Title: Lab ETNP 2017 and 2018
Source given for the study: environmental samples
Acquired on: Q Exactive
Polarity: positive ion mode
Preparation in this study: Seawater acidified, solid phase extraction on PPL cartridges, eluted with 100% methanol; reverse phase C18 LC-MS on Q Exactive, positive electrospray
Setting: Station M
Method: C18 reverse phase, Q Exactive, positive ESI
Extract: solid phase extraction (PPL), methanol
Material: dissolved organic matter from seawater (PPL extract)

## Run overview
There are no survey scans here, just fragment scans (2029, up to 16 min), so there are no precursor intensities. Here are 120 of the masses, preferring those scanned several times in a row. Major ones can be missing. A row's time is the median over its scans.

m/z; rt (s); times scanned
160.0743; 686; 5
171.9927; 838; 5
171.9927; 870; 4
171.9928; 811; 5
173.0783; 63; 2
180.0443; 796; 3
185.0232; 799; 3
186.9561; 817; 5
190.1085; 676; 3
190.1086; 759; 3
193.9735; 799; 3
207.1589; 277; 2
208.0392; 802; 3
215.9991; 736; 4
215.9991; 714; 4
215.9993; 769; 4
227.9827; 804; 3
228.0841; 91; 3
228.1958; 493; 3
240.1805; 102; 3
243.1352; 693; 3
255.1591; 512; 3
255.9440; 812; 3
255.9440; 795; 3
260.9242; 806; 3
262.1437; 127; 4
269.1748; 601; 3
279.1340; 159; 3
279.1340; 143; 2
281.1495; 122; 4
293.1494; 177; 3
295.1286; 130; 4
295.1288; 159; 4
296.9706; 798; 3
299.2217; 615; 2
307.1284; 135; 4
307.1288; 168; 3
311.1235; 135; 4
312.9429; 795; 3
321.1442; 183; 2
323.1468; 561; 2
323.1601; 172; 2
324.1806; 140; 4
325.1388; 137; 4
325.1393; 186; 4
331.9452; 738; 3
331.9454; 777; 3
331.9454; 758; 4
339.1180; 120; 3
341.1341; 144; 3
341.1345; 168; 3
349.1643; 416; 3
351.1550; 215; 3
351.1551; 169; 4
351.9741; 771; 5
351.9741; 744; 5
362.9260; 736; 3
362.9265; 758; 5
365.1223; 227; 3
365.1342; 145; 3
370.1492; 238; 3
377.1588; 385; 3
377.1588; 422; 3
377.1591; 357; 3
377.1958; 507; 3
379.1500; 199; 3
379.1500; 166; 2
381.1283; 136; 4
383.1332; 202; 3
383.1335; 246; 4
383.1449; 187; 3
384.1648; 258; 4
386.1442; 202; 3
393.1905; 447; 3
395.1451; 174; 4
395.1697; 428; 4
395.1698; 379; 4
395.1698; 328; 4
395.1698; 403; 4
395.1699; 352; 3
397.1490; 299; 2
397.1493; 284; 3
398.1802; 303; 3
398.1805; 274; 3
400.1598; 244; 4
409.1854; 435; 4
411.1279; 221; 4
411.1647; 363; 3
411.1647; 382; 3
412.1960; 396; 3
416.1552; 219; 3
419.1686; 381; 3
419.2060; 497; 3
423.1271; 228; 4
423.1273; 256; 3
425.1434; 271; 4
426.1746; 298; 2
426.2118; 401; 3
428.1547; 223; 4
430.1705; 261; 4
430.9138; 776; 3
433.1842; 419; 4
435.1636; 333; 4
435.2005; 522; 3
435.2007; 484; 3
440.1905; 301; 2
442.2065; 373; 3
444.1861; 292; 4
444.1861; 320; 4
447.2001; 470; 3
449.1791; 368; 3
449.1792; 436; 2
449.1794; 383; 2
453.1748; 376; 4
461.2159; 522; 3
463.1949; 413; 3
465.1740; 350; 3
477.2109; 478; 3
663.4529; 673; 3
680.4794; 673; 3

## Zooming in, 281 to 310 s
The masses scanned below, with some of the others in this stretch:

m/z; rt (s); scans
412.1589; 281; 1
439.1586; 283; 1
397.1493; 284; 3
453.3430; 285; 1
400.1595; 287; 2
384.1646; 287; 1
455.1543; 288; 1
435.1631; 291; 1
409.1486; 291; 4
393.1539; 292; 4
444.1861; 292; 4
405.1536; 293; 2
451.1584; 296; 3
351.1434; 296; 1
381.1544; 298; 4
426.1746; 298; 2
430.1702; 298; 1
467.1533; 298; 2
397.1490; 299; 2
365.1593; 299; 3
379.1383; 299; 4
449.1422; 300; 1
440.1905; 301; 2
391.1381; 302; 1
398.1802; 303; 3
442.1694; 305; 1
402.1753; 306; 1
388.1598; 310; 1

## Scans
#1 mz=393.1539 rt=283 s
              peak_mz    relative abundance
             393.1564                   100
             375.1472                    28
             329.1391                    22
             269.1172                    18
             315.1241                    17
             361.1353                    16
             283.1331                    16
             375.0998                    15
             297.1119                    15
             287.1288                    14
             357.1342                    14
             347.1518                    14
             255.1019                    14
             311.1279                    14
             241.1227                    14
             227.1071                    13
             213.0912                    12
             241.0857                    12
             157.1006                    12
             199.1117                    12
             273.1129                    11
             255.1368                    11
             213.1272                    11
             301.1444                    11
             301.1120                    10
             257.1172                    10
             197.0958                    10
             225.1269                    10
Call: Ion C20H25O8+, likely [M+H]+ of C20H24O8; structure open. Confidence 0.89.
Peak assignments: 157.1006: C12H13+ | 197.0958: C14H13O+ | 199.1117: C14H15O+ | 213.0912: C14H13O2+ | 213.1272: C15H17O+ | 225.1269: C16H17O+ | 227.1071: C15H15O2+ | 241.0857: C15H13O3+ | 241.1227: C16H17O2+ | 255.1019: C16H15O3+ | 257.1172: C16H17O3+ | 269.1172: C17H17O3+ | 273.1129: C16H17O4+ | 283.1331: C18H19O3+ | 287.1288: C17H19O4+ | 297.1119: C18H17O4+ | 301.1444: C18H21O4+ | 311.1279: C19H19O4+ | 329.1391: C19H21O5+ | 357.1342: C20H21O6+ | 393.1564: C20H25O8+ precursor

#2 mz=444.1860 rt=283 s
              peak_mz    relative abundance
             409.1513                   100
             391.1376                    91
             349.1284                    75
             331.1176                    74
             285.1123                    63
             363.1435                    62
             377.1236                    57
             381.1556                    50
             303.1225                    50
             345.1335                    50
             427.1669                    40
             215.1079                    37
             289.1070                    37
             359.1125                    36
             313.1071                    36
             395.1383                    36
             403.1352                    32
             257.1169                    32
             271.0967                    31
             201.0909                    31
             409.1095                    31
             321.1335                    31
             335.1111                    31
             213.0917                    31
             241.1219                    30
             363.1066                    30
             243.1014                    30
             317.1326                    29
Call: The ion is C20H30NO10+. Confidence 1.00.
Peak assignments: 201.0909: C13H13O2+ | 213.0917: C14H13O2+ | 241.1219: C16H17O2+ | 243.1014: C15H15O3+ | 285.1123: C17H17O4+ | 303.1225: C17H19O5+ | 313.1071: C18H17O5+ | 321.1335: C17H21O6+ | 331.1176: C18H19O6+ | 345.1335: C19H21O6+ | 349.1284: C18H21O7+ | 359.1125: C19H19O7+ | 363.1066: C18H19O8+ | 363.1435: C19H23O7+ | 377.1236: C19H21O8+ | 381.1556: C19H25O8+ | 391.1376: C20H23O8+

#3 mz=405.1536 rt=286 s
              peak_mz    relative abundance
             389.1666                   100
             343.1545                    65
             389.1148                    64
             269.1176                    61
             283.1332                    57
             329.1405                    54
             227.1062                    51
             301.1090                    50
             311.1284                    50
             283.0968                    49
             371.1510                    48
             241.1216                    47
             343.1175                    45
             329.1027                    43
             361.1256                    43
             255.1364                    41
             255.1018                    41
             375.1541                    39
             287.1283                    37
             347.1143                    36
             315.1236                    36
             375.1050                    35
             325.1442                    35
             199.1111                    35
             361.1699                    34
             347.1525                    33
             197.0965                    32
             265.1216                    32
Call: Ion formula probably C21H25O8+. A better scan would help confirm this. Confidence 0.86.
Peak assignments: 197.0965: C14H13O+ | 199.1111: C14H15O+ | 227.1062: C15H15O2+ | 241.1216: C16H17O2+ | 255.1018: C16H15O3+ | 265.1216: C18H17O2+ | 269.1176: C17H17O3+ | 283.0968: C17H15O4+ | 283.1332: C18H19O3+ | 287.1283: C17H19O4+ | 311.1284: C19H19O4+ | 315.1236: C18H19O5+ | 325.1442: C20H21O4+ | 329.1027: C18H17O6+ | 343.1175: C19H19O6+ | 343.1545: C20H23O5+

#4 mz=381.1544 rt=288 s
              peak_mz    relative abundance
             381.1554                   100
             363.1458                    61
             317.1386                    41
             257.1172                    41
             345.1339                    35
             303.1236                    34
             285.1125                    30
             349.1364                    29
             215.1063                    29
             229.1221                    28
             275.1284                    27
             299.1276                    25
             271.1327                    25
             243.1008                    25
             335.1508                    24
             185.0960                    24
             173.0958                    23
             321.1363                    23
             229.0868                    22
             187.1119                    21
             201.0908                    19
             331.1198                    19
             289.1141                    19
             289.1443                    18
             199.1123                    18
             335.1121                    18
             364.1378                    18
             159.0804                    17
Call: Ion C19H25O8+, likely [M+H]+ of C19H24O8; structure open. Confidence 0.89.
Peak assignments: 159.0804: C11H11O+ | 173.0958: C12H13O+ | 185.0960: C13H13O+ | 187.1119: C13H15O+ | 199.1123: C14H15O+ | 201.0908: C13H13O2+ | 215.1063: C14H15O2+ | 229.0868: C14H13O3+ | 229.1221: C15H17O2+ | 243.1008: C15H15O3+ | 257.1172: C16H17O3+ | 271.1327: C17H19O3+ | 275.1284: C16H19O4+ | 285.1125: C17H17O4+ | 289.1443: C17H21O4+ | 299.1276: C18H19O4+ | 303.1236: C17H19O5+ | 317.1386: C18H21O5+ | 335.1121: C17H19O7+ | 345.1339: C19H21O6+ | 381.1554: C19H25O8+ precursor

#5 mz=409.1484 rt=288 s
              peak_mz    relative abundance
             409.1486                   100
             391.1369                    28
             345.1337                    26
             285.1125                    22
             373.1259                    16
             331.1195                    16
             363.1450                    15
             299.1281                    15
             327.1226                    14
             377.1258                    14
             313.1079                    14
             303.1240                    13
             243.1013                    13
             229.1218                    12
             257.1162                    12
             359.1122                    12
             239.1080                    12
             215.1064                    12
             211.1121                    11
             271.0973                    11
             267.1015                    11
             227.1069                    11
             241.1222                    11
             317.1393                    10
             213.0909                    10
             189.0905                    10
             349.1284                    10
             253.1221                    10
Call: Ion C20H25O9+, likely [M+H]+ of C20H24O9; structure open. Confidence 0.91.
Peak assignments: 189.0905: C12H13O2+ | 211.1121: C15H15O+ | 213.0909: C14H13O2+ | 215.1064: C14H15O2+ | 227.1069: C15H15O2+ | 229.1218: C15H17O2+ | 241.1222: C16H17O2+ | 243.1013: C15H15O3+ | 253.1221: C17H17O2+ | 267.1015: C17H15O3+ | 271.0973: C16H15O4+ | 285.1125: C17H17O4+ | 299.1281: C18H19O4+ | 313.1079: C18H17O5+ | 317.1393: C18H21O5+ | 327.1226: C19H19O5+ | 345.1337: C19H21O6+ | 349.1284: C18H21O7+ | 359.1122: C19H19O7+ | 363.1450: C19H23O7+ | 409.1486: C20H25O9+ precursor

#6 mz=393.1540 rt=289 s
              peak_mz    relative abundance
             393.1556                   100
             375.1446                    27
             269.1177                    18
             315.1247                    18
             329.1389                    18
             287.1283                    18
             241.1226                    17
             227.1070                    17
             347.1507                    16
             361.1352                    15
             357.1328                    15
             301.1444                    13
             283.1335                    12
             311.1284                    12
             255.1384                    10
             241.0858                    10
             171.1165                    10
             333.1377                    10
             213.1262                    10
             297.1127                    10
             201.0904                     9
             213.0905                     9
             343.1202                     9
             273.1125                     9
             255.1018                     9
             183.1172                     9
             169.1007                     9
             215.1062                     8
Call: Ion C20H25O8+, likely [M+H]+ of C20H24O8; structure open. Confidence 0.89.
Peak assignments: 169.1007: C13H13+ | 171.1165: C13H15+ | 183.1172: C14H15+ | 201.0904: C13H13O2+ | 213.0905: C14H13O2+ | 215.1062: C14H15O2+ | 227.1070: C15H15O2+ | 241.0858: C15H13O3+ | 241.1226: C16H17O2+ | 255.1018: C16H15O3+ | 255.1384: C17H19O2+ | 269.1177: C17H17O3+ | 273.1125: C16H17O4+ | 283.1335: C18H19O3+ | 287.1283: C17H19O4+ | 297.1127: C18H17O4+ | 301.1444: C18H21O4+ | 311.1284: C19H19O4+ | 329.1389: C19H21O5+ | 357.1328: C20H21O6+ | 375.1446: C20H23O7+ | 393.1556: C20H25O8+ precursor

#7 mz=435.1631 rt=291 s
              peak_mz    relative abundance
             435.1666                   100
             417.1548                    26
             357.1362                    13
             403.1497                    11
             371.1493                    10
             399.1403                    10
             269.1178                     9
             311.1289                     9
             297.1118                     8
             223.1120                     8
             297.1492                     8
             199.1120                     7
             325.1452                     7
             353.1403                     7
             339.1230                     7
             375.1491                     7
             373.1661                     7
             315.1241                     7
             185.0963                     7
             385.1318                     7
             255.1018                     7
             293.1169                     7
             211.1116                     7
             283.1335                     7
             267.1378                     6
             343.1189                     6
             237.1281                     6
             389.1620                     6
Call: Ion formula probably C22H27O9+. A better scan would help confirm this. Confidence 0.78.
Peak assignments: 185.0963: C13H13O+ | 199.1120: C14H15O+ | 211.1116: C15H15O+ | 223.1120: C16H15O+ | 237.1281: C17H17O+ | 255.1018: C16H15O3+ | 267.1378: C18H19O2+ | 269.1178: C17H17O3+ | 283.1335: C18H19O3+ | 293.1169: C19H17O3+ | 297.1118: C18H17O4+ | 297.1492: C19H21O3+ | 339.1230: C20H19O5+ | 371.1493: C21H23O6+ | 417.1548: C22H25O8+ | 435.1666: C22H27O9+ precursor

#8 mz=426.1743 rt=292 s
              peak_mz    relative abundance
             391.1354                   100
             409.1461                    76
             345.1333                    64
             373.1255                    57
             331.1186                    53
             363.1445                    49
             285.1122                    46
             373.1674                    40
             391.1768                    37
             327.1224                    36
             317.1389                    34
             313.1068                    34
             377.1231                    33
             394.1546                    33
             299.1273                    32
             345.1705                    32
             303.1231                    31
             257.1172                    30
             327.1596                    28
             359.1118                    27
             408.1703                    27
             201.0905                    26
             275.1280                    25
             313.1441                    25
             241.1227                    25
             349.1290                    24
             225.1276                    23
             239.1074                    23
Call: Ion formula probably C20H28NO9+. This ion alone may not settle the call. Confidence 0.85.
Peak assignments: 201.0905: C13H13O2+ | 225.1276: C16H17O+ | 241.1227: C16H17O2+ | 257.1172: C16H17O3+ | 275.1280: C16H19O4+ | 285.1122: C17H17O4+ | 299.1273: C18H19O4+ | 303.1231: C17H19O5+ | 313.1068: C18H17O5+ | 313.1441: C19H21O4+ | 317.1389: C18H21O5+ | 327.1224: C19H19O5+ | 331.1186: C18H19O6+ | 345.1333: C19H21O6+ | 349.1290: C18H21O7+ | 359.1118: C19H19O7+ | 363.1445: C19H23O7+ | 377.1231: C19H21O8+

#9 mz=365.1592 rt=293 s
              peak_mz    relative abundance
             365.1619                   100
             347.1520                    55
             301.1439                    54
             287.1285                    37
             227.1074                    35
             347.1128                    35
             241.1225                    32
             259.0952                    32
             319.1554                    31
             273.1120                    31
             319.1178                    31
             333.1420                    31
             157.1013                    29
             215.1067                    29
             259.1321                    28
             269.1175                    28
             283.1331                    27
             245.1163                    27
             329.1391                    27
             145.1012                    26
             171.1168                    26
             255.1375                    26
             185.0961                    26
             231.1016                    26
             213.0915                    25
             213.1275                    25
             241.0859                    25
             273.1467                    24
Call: Ion C19H25O7+, likely [M+H]+ of C19H24O7; structure open. Confidence 0.95.
Peak assignments: 145.1012: C11H13+ | 157.1013: C12H13+ | 171.1168: C13H15+ | 185.0961: C13H13O+ | 213.0915: C14H13O2+ | 213.1275: C15H17O+ | 215.1067: C14H15O2+ | 227.1074: C15H15O2+ | 231.1016: C14H15O3+ | 241.1225: C16H17O2+ | 245.1163: C15H17O3+ | 255.1375: C17H19O2+ | 259.1321: C16H19O3+ | 269.1175: C17H17O3+ | 273.1120: C16H17O4+ | 283.1331: C18H19O3+ | 287.1285: C17H19O4+ | 301.1439: C18H21O4+ | 319.1178: C17H19O6+ | 329.1391: C19H21O5+ | 365.1619: C19H25O7+ precursor

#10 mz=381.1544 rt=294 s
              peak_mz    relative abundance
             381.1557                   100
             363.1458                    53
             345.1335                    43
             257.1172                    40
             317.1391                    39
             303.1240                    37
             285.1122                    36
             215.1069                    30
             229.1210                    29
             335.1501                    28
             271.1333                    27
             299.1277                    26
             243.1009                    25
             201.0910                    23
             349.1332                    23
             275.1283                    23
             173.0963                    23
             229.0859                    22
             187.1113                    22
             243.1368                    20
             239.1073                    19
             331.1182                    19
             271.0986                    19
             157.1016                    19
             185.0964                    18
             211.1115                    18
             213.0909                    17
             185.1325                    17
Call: Ion C19H25O8+, likely [M+H]+ of C19H24O8; structure open. Confidence 0.90.
Peak assignments: 157.1016: C12H13+ | 173.0963: C12H13O+ | 185.0964: C13H13O+ | 185.1325: C14H17+ | 187.1113: C13H15O+ | 201.0910: C13H13O2+ | 211.1115: C15H15O+ | 213.0909: C14H13O2+ | 215.1069: C14H15O2+ | 229.0859: C14H13O3+ | 239.1073: C16H15O2+ | 243.1009: C15H15O3+ | 257.1172: C16H17O3+ | 271.1333: C17H19O3+ | 275.1283: C16H19O4+ | 285.1122: C17H17O4+ | 299.1277: C18H19O4+ | 317.1391: C18H21O5+ | 331.1182: C18H19O6+ | 345.1335: C19H21O6+ | 381.1557: C19H25O8+ precursor

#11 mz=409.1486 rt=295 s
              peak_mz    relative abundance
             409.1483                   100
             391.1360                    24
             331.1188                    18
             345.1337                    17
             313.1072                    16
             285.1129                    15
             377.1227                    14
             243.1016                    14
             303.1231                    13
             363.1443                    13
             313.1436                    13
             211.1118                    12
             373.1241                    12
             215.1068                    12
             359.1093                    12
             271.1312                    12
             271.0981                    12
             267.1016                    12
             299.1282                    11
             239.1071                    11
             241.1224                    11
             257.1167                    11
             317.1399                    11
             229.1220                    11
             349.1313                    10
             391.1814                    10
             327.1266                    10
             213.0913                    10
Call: Ion C20H25O9+, likely [M+H]+ of C20H24O9; structure open. Confidence 0.92.
Peak assignments: 211.1118: C15H15O+ | 213.0913: C14H13O2+ | 215.1068: C14H15O2+ | 229.1220: C15H17O2+ | 239.1071: C16H15O2+ | 241.1224: C16H17O2+ | 243.1016: C15H15O3+ | 257.1167: C16H17O3+ | 267.1016: C17H15O3+ | 285.1129: C17H17O4+ | 299.1282: C18H19O4+ | 303.1231: C17H19O5+ | 313.1072: C18H17O5+ | 313.1436: C19H21O4+ | 345.1337: C19H21O6+ | 363.1443: C19H23O7+ | 377.1227: C19H21O8+ | 409.1483: C20H25O9+ precursor

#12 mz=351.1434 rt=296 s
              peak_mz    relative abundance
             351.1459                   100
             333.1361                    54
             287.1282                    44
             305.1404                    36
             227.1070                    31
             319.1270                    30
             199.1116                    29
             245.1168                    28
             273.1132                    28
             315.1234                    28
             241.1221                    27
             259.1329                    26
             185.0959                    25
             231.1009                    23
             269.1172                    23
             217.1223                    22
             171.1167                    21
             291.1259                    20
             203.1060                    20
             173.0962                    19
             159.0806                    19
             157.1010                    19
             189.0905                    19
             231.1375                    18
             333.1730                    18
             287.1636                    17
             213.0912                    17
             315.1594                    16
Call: Ion C18H23O7+, likely [M+H]+ of C18H22O7; structure open. Confidence 0.91.
Peak assignments: 157.1010: C12H13+ | 159.0806: C11H11O+ | 171.1167: C13H15+ | 173.0962: C12H13O+ | 185.0959: C13H13O+ | 189.0905: C12H13O2+ | 199.1116: C14H15O+ | 203.1060: C13H15O2+ | 213.0912: C14H13O2+ | 217.1223: C14H17O2+ | 227.1070: C15H15O2+ | 231.1009: C14H15O3+ | 231.1375: C15H19O2+ | 241.1221: C16H17O2+ | 245.1168: C15H17O3+ | 259.1329: C16H19O3+ | 269.1172: C17H17O3+ | 287.1282: C17H19O4+ | 315.1234: C18H19O5+ | 351.1459: C18H23O7+ precursor
Possible structures for C18H22O7 [M+H]+ (probability): CCc1oc(=O)cc2c1CC1OC(=O)C3(C)C(O)C(O)C(O)C2(C)C13: 19% | CC(C)c1oc(=O)cc2c1C(O)C1OC(=O)C3CC(O)C(O)C2(C)C31: 4% | CC1C(=O)OC2CC34C5CC(C(C)(C)C)C3C(=O)OC4(C(=O)O5)C21O: 3% | something else: 74%

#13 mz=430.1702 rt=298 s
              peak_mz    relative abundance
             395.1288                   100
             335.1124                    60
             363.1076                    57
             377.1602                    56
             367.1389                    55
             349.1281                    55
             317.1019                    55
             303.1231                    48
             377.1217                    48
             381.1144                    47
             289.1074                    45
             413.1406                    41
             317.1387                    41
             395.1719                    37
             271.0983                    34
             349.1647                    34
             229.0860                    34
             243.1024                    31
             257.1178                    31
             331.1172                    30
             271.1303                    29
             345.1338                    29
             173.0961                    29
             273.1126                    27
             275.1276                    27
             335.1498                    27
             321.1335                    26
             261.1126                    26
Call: Ion C19H28NO10+, likely [M+NH4]+ of C19H24O10; structure open. Confidence 0.95.
Peak assignments: 173.0961: C12H13O+ | 229.0860: C14H13O3+ | 257.1178: C16H17O3+ | 261.1126: C15H17O4+ | 273.1126: C16H17O4+ | 275.1276: C16H19O4+ | 289.1074: C16H17O5+ | 303.1231: C17H19O5+ | 317.1019: C17H17O6+ | 317.1387: C18H21O5+ | 321.1335: C17H21O6+ | 331.1172: C18H19O6+ | 335.1124: C17H19O7+ | 335.1498: C18H23O6+ | 349.1281: C18H21O7+ | 363.1076: C18H19O8+ | 367.1389: C18H23O8+

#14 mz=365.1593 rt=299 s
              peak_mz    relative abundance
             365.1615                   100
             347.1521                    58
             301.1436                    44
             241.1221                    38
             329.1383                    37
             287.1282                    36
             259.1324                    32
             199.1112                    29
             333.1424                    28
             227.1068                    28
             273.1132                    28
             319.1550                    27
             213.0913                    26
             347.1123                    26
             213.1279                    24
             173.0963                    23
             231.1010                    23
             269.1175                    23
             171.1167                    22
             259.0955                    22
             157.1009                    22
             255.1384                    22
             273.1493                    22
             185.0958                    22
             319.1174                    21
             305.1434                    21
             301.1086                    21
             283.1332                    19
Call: Ion C19H25O7+, likely [M+H]+ of C19H24O7; structure open. Confidence 0.96.
Peak assignments: 157.1009: C12H13+ | 171.1167: C13H15+ | 173.0963: C12H13O+ | 185.0958: C13H13O+ | 199.1112: C14H15O+ | 213.0913: C14H13O2+ | 213.1279: C15H17O+ | 227.1068: C15H15O2+ | 231.1010: C14H15O3+ | 241.1221: C16H17O2+ | 255.1384: C17H19O2+ | 259.1324: C16H19O3+ | 269.1175: C17H17O3+ | 273.1493: C17H21O3+ | 283.1332: C18H19O3+ | 287.1282: C17H19O4+ | 301.1436: C18H21O4+ | 319.1174: C17H19O6+ | 319.1550: C18H23O5+ | 329.1383: C19H21O5+ | 365.1615: C19H25O7+ precursor

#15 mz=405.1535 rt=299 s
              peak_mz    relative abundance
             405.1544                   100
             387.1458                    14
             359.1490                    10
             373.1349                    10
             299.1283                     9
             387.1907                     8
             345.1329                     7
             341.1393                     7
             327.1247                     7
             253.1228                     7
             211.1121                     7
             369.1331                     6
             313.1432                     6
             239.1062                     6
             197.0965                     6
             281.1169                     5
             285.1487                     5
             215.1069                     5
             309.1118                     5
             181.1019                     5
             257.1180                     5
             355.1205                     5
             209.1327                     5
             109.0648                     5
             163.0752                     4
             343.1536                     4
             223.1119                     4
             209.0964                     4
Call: Ion formula probably C21H25O8+. Confidence 0.64.
Peak assignments: 109.0648: C7H9O+ | 163.0752: C10H11O2+ | 181.1019: C14H13+ | 197.0965: C14H13O+ | 209.0964: C15H13O+ | 209.1327: C16H17+ | 211.1121: C15H15O+ | 215.1069: C14H15O2+ | 223.1119: C16H15O+ | 239.1062: C16H15O2+ | 253.1228: C17H17O2+ | 257.1180: C16H17O3+ | 281.1169: C18H17O3+ | 285.1487: C18H21O3+ | 299.1283: C18H19O4+ | 309.1118: C19H17O4+ | 313.1432: C19H21O4+ | 341.1393: C20H21O5+ | 343.1536: C20H23O5+ | 345.1329: C19H21O6+ | 359.1490: C20H23O6+ | 369.1331: C21H21O6+ | 405.1544: C21H25O8+ precursor

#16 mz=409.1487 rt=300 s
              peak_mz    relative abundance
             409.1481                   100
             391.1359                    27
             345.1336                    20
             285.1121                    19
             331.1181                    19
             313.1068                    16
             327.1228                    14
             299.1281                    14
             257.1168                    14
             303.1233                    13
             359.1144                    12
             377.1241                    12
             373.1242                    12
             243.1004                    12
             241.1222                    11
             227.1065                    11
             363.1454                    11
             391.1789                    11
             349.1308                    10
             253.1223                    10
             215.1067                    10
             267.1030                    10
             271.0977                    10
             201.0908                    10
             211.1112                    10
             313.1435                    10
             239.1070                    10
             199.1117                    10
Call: Ion C20H25O9+, likely [M+H]+ of C20H24O9; structure open. Confidence 0.91.
Peak assignments: 199.1117: C14H15O+ | 201.0908: C13H13O2+ | 211.1112: C15H15O+ | 215.1067: C14H15O2+ | 227.1065: C15H15O2+ | 239.1070: C16H15O2+ | 241.1222: C16H17O2+ | 253.1223: C17H17O2+ | 257.1168: C16H17O3+ | 285.1121: C17H17O4+ | 299.1281: C18H19O4+ | 303.1233: C17H19O5+ | 313.1068: C18H17O5+ | 313.1435: C19H21O4+ | 327.1228: C19H19O5+ | 331.1181: C18H19O6+ | 345.1336: C19H21O6+ | 377.1241: C19H21O8+ | 409.1481: C20H25O9+ precursor

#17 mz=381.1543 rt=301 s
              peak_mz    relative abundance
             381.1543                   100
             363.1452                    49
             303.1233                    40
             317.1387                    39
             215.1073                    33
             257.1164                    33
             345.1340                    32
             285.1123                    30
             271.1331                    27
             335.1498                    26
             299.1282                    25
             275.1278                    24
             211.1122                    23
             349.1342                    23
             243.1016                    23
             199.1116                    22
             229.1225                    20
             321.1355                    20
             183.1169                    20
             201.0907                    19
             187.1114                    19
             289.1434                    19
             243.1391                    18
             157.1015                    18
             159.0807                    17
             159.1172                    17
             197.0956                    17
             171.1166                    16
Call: Ion C19H25O8+, likely [M+H]+ of C19H24O8; structure open. Confidence 0.91.
Peak assignments: 157.1015: C12H13+ | 159.0807: C11H11O+ | 159.1172: C12H15+ | 171.1166: C13H15+ | 183.1169: C14H15+ | 187.1114: C13H15O+ | 197.0956: C14H13O+ | 199.1116: C14H15O+ | 201.0907: C13H13O2+ | 211.1122: C15H15O+ | 215.1073: C14H15O2+ | 229.1225: C15H17O2+ | 243.1016: C15H15O3+ | 257.1164: C16H17O3+ | 271.1331: C17H19O3+ | 275.1278: C16H19O4+ | 285.1123: C17H17O4+ | 289.1434: C17H21O4+ | 299.1282: C18H19O4+ | 303.1233: C17H19O5+ | 317.1387: C18H21O5+ | 335.1498: C18H23O6+ | 345.1340: C19H21O6+ | 381.1543: C19H25O8+ precursor

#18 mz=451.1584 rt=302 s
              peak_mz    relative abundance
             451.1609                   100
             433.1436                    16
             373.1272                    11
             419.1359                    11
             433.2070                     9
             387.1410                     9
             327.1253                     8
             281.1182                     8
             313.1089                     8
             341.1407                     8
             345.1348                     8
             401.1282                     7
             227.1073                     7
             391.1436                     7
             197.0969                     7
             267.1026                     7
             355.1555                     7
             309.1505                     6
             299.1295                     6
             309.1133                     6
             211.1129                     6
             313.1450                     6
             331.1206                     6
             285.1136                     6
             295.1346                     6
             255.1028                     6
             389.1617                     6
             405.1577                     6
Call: Likely metal adduct ion. Confidence 0.66.

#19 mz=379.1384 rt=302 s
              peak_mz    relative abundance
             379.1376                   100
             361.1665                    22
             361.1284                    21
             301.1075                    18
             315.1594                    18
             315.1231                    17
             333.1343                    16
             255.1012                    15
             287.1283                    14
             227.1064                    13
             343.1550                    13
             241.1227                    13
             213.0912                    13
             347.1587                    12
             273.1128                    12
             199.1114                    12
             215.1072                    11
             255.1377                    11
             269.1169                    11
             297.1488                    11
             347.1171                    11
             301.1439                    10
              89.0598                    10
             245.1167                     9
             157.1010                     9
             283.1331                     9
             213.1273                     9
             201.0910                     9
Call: Ion C19H23O8+, likely [M+H]+ of C19H22O8; structure open. Confidence 0.71.
Peak assignments: 89.0598: C4H9O2+ | 157.1010: C12H13+ | 199.1114: C14H15O+ | 201.0910: C13H13O2+ | 213.0912: C14H13O2+ | 213.1273: C15H17O+ | 215.1072: C14H15O2+ | 227.1064: C15H15O2+ | 241.1227: C16H17O2+ | 245.1167: C15H17O3+ | 255.1012: C16H15O3+ | 255.1377: C17H19O2+ | 269.1169: C17H17O3+ | 273.1128: C16H17O4+ | 283.1331: C18H19O3+ | 287.1283: C17H19O4+ | 301.1075: C17H17O5+ | 301.1439: C18H21O4+ | 315.1231: C18H19O5+ | 333.1343: C18H21O6+ | 361.1284: C19H21O7+ | 379.1376: C19H23O8+ precursor

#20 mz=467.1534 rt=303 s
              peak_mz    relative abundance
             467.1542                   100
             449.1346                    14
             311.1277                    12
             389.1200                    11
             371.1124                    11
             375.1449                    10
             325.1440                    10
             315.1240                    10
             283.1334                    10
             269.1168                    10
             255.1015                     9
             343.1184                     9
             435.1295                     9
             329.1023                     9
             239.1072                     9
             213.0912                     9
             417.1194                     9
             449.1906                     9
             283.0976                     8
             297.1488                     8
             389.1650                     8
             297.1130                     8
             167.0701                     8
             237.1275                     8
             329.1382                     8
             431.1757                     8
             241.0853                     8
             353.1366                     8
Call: Ion formula probably C22H27O11+. This ion alone may not settle the call. Confidence 0.62.
Peak assignments: 167.0701: C9H11O3+ | 213.0912: C14H13O2+ | 237.1275: C17H17O+ | 239.1072: C16H15O2+ | 241.0853: C15H13O3+ | 255.1015: C16H15O3+ | 269.1168: C17H17O3+ | 283.1334: C18H19O3+ | 297.1130: C18H17O4+ | 297.1488: C19H21O3+ | 311.1277: C19H19O4+ | 325.1440: C20H21O4+ | 329.1023: C18H17O6+ | 329.1382: C19H21O5+ | 343.1184: C19H19O6+ | 371.1124: C20H19O7+ | 375.1449: C20H23O7+ | 435.1295: C21H23O10+ | 467.1542: C22H27O11+ precursor

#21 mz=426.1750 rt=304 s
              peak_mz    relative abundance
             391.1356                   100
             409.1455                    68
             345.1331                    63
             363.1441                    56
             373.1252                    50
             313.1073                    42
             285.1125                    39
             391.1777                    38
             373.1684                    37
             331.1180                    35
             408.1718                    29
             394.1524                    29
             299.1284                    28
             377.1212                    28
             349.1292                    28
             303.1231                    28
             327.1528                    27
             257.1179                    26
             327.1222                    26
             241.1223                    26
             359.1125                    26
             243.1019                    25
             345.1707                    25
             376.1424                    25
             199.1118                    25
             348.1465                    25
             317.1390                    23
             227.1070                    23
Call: Ion C20H28NO9+, likely [M+NH4]+ of C20H24O9; structure open. Confidence 0.97.
Peak assignments: 199.1118: C14H15O+ | 227.1070: C15H15O2+ | 241.1223: C16H17O2+ | 243.1019: C15H15O3+ | 257.1179: C16H17O3+ | 285.1125: C17H17O4+ | 299.1284: C18H19O4+ | 303.1231: C17H19O5+ | 313.1073: C18H17O5+ | 317.1390: C18H21O5+ | 327.1222: C19H19O5+ | 331.1180: C18H19O6+ | 345.1331: C19H21O6+ | 349.1292: C18H21O7+ | 359.1125: C19H19O7+ | 363.1441: C19H23O7+

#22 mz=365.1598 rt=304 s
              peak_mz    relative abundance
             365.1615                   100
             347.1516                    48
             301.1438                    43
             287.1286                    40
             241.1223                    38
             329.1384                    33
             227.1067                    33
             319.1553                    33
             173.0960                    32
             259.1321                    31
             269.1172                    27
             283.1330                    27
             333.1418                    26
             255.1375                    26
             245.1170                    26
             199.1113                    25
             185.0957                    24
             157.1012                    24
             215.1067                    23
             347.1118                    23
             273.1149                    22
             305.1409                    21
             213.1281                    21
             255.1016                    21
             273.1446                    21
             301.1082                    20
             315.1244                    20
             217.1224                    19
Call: Ion C19H25O7+, likely [M+H]+ of C19H24O7; structure open. Confidence 0.96.
Peak assignments: 157.1012: C12H13+ | 173.0960: C12H13O+ | 185.0957: C13H13O+ | 199.1113: C14H15O+ | 213.1281: C15H17O+ | 215.1067: C14H15O2+ | 217.1224: C14H17O2+ | 227.1067: C15H15O2+ | 241.1223: C16H17O2+ | 245.1170: C15H17O3+ | 255.1016: C16H15O3+ | 255.1375: C17H19O2+ | 259.1321: C16H19O3+ | 269.1172: C17H17O3+ | 283.1330: C18H19O3+ | 287.1286: C17H19O4+ | 301.1438: C18H21O4+ | 329.1384: C19H21O5+ | 365.1615: C19H25O7+ precursor

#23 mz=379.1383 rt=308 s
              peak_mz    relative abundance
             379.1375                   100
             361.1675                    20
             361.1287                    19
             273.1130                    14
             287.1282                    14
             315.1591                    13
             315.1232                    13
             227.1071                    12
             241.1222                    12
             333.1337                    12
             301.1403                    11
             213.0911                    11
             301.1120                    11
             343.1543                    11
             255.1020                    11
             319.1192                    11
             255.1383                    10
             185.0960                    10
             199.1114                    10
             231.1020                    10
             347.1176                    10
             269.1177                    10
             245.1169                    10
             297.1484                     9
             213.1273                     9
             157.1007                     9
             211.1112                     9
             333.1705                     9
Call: Ion formula probably C19H23O8+. Confidence 0.81.
Peak assignments: 157.1007: C12H13+ | 185.0960: C13H13O+ | 199.1114: C14H15O+ | 211.1112: C15H15O+ | 213.0911: C14H13O2+ | 213.1273: C15H17O+ | 227.1071: C15H15O2+ | 231.1020: C14H15O3+ | 241.1222: C16H17O2+ | 245.1169: C15H17O3+ | 255.1020: C16H15O3+ | 255.1383: C17H19O2+ | 269.1177: C17H17O3+ | 273.1130: C16H17O4+ | 287.1282: C17H19O4+ | 315.1232: C18H19O5+ | 333.1337: C18H21O6+ | 361.1287: C19H21O7+ | 379.1375: C19H23O8+ precursor

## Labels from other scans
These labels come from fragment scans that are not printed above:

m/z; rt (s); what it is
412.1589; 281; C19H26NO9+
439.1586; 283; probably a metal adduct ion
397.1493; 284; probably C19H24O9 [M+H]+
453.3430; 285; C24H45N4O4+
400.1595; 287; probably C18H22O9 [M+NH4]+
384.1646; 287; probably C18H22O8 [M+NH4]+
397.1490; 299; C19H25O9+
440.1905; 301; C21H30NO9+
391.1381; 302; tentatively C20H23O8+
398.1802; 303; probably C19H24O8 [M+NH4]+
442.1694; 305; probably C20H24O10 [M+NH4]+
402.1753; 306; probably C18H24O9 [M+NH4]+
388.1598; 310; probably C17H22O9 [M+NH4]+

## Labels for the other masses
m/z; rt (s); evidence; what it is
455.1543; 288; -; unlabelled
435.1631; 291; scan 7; tentatively C22H27O9+
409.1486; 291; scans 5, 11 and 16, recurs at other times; probably C20H24O9 [M+H]+ (perhaps background, or a peak's tail)
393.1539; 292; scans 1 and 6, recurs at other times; probably C20H24O8 [M+H]+ (perhaps background, or a peak's tail)
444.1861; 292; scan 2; C20H30NO10+
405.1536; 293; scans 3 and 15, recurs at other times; tentatively C21H25O8+ (perhaps background, or a peak's tail)
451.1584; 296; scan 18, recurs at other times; probably a metal adduct ion (perhaps background, or a peak's tail)
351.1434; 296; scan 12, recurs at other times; probably C18H22O7 [M+H]+ (perhaps background, or a peak's tail)
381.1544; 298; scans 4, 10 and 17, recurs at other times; probably C19H24O8 [M+H]+ (perhaps background, or a peak's tail)
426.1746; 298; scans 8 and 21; probably C20H24O9 [M+NH4]+
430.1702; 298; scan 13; probably C19H24O10 [M+NH4]+
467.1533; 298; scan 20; tentatively C22H27O11+
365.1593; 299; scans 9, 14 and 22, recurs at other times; probably C19H24O7 [M+H]+ (perhaps background, or a peak's tail)
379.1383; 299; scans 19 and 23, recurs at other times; probably C19H22O8 [M+H]+ (perhaps background, or a peak's tail)
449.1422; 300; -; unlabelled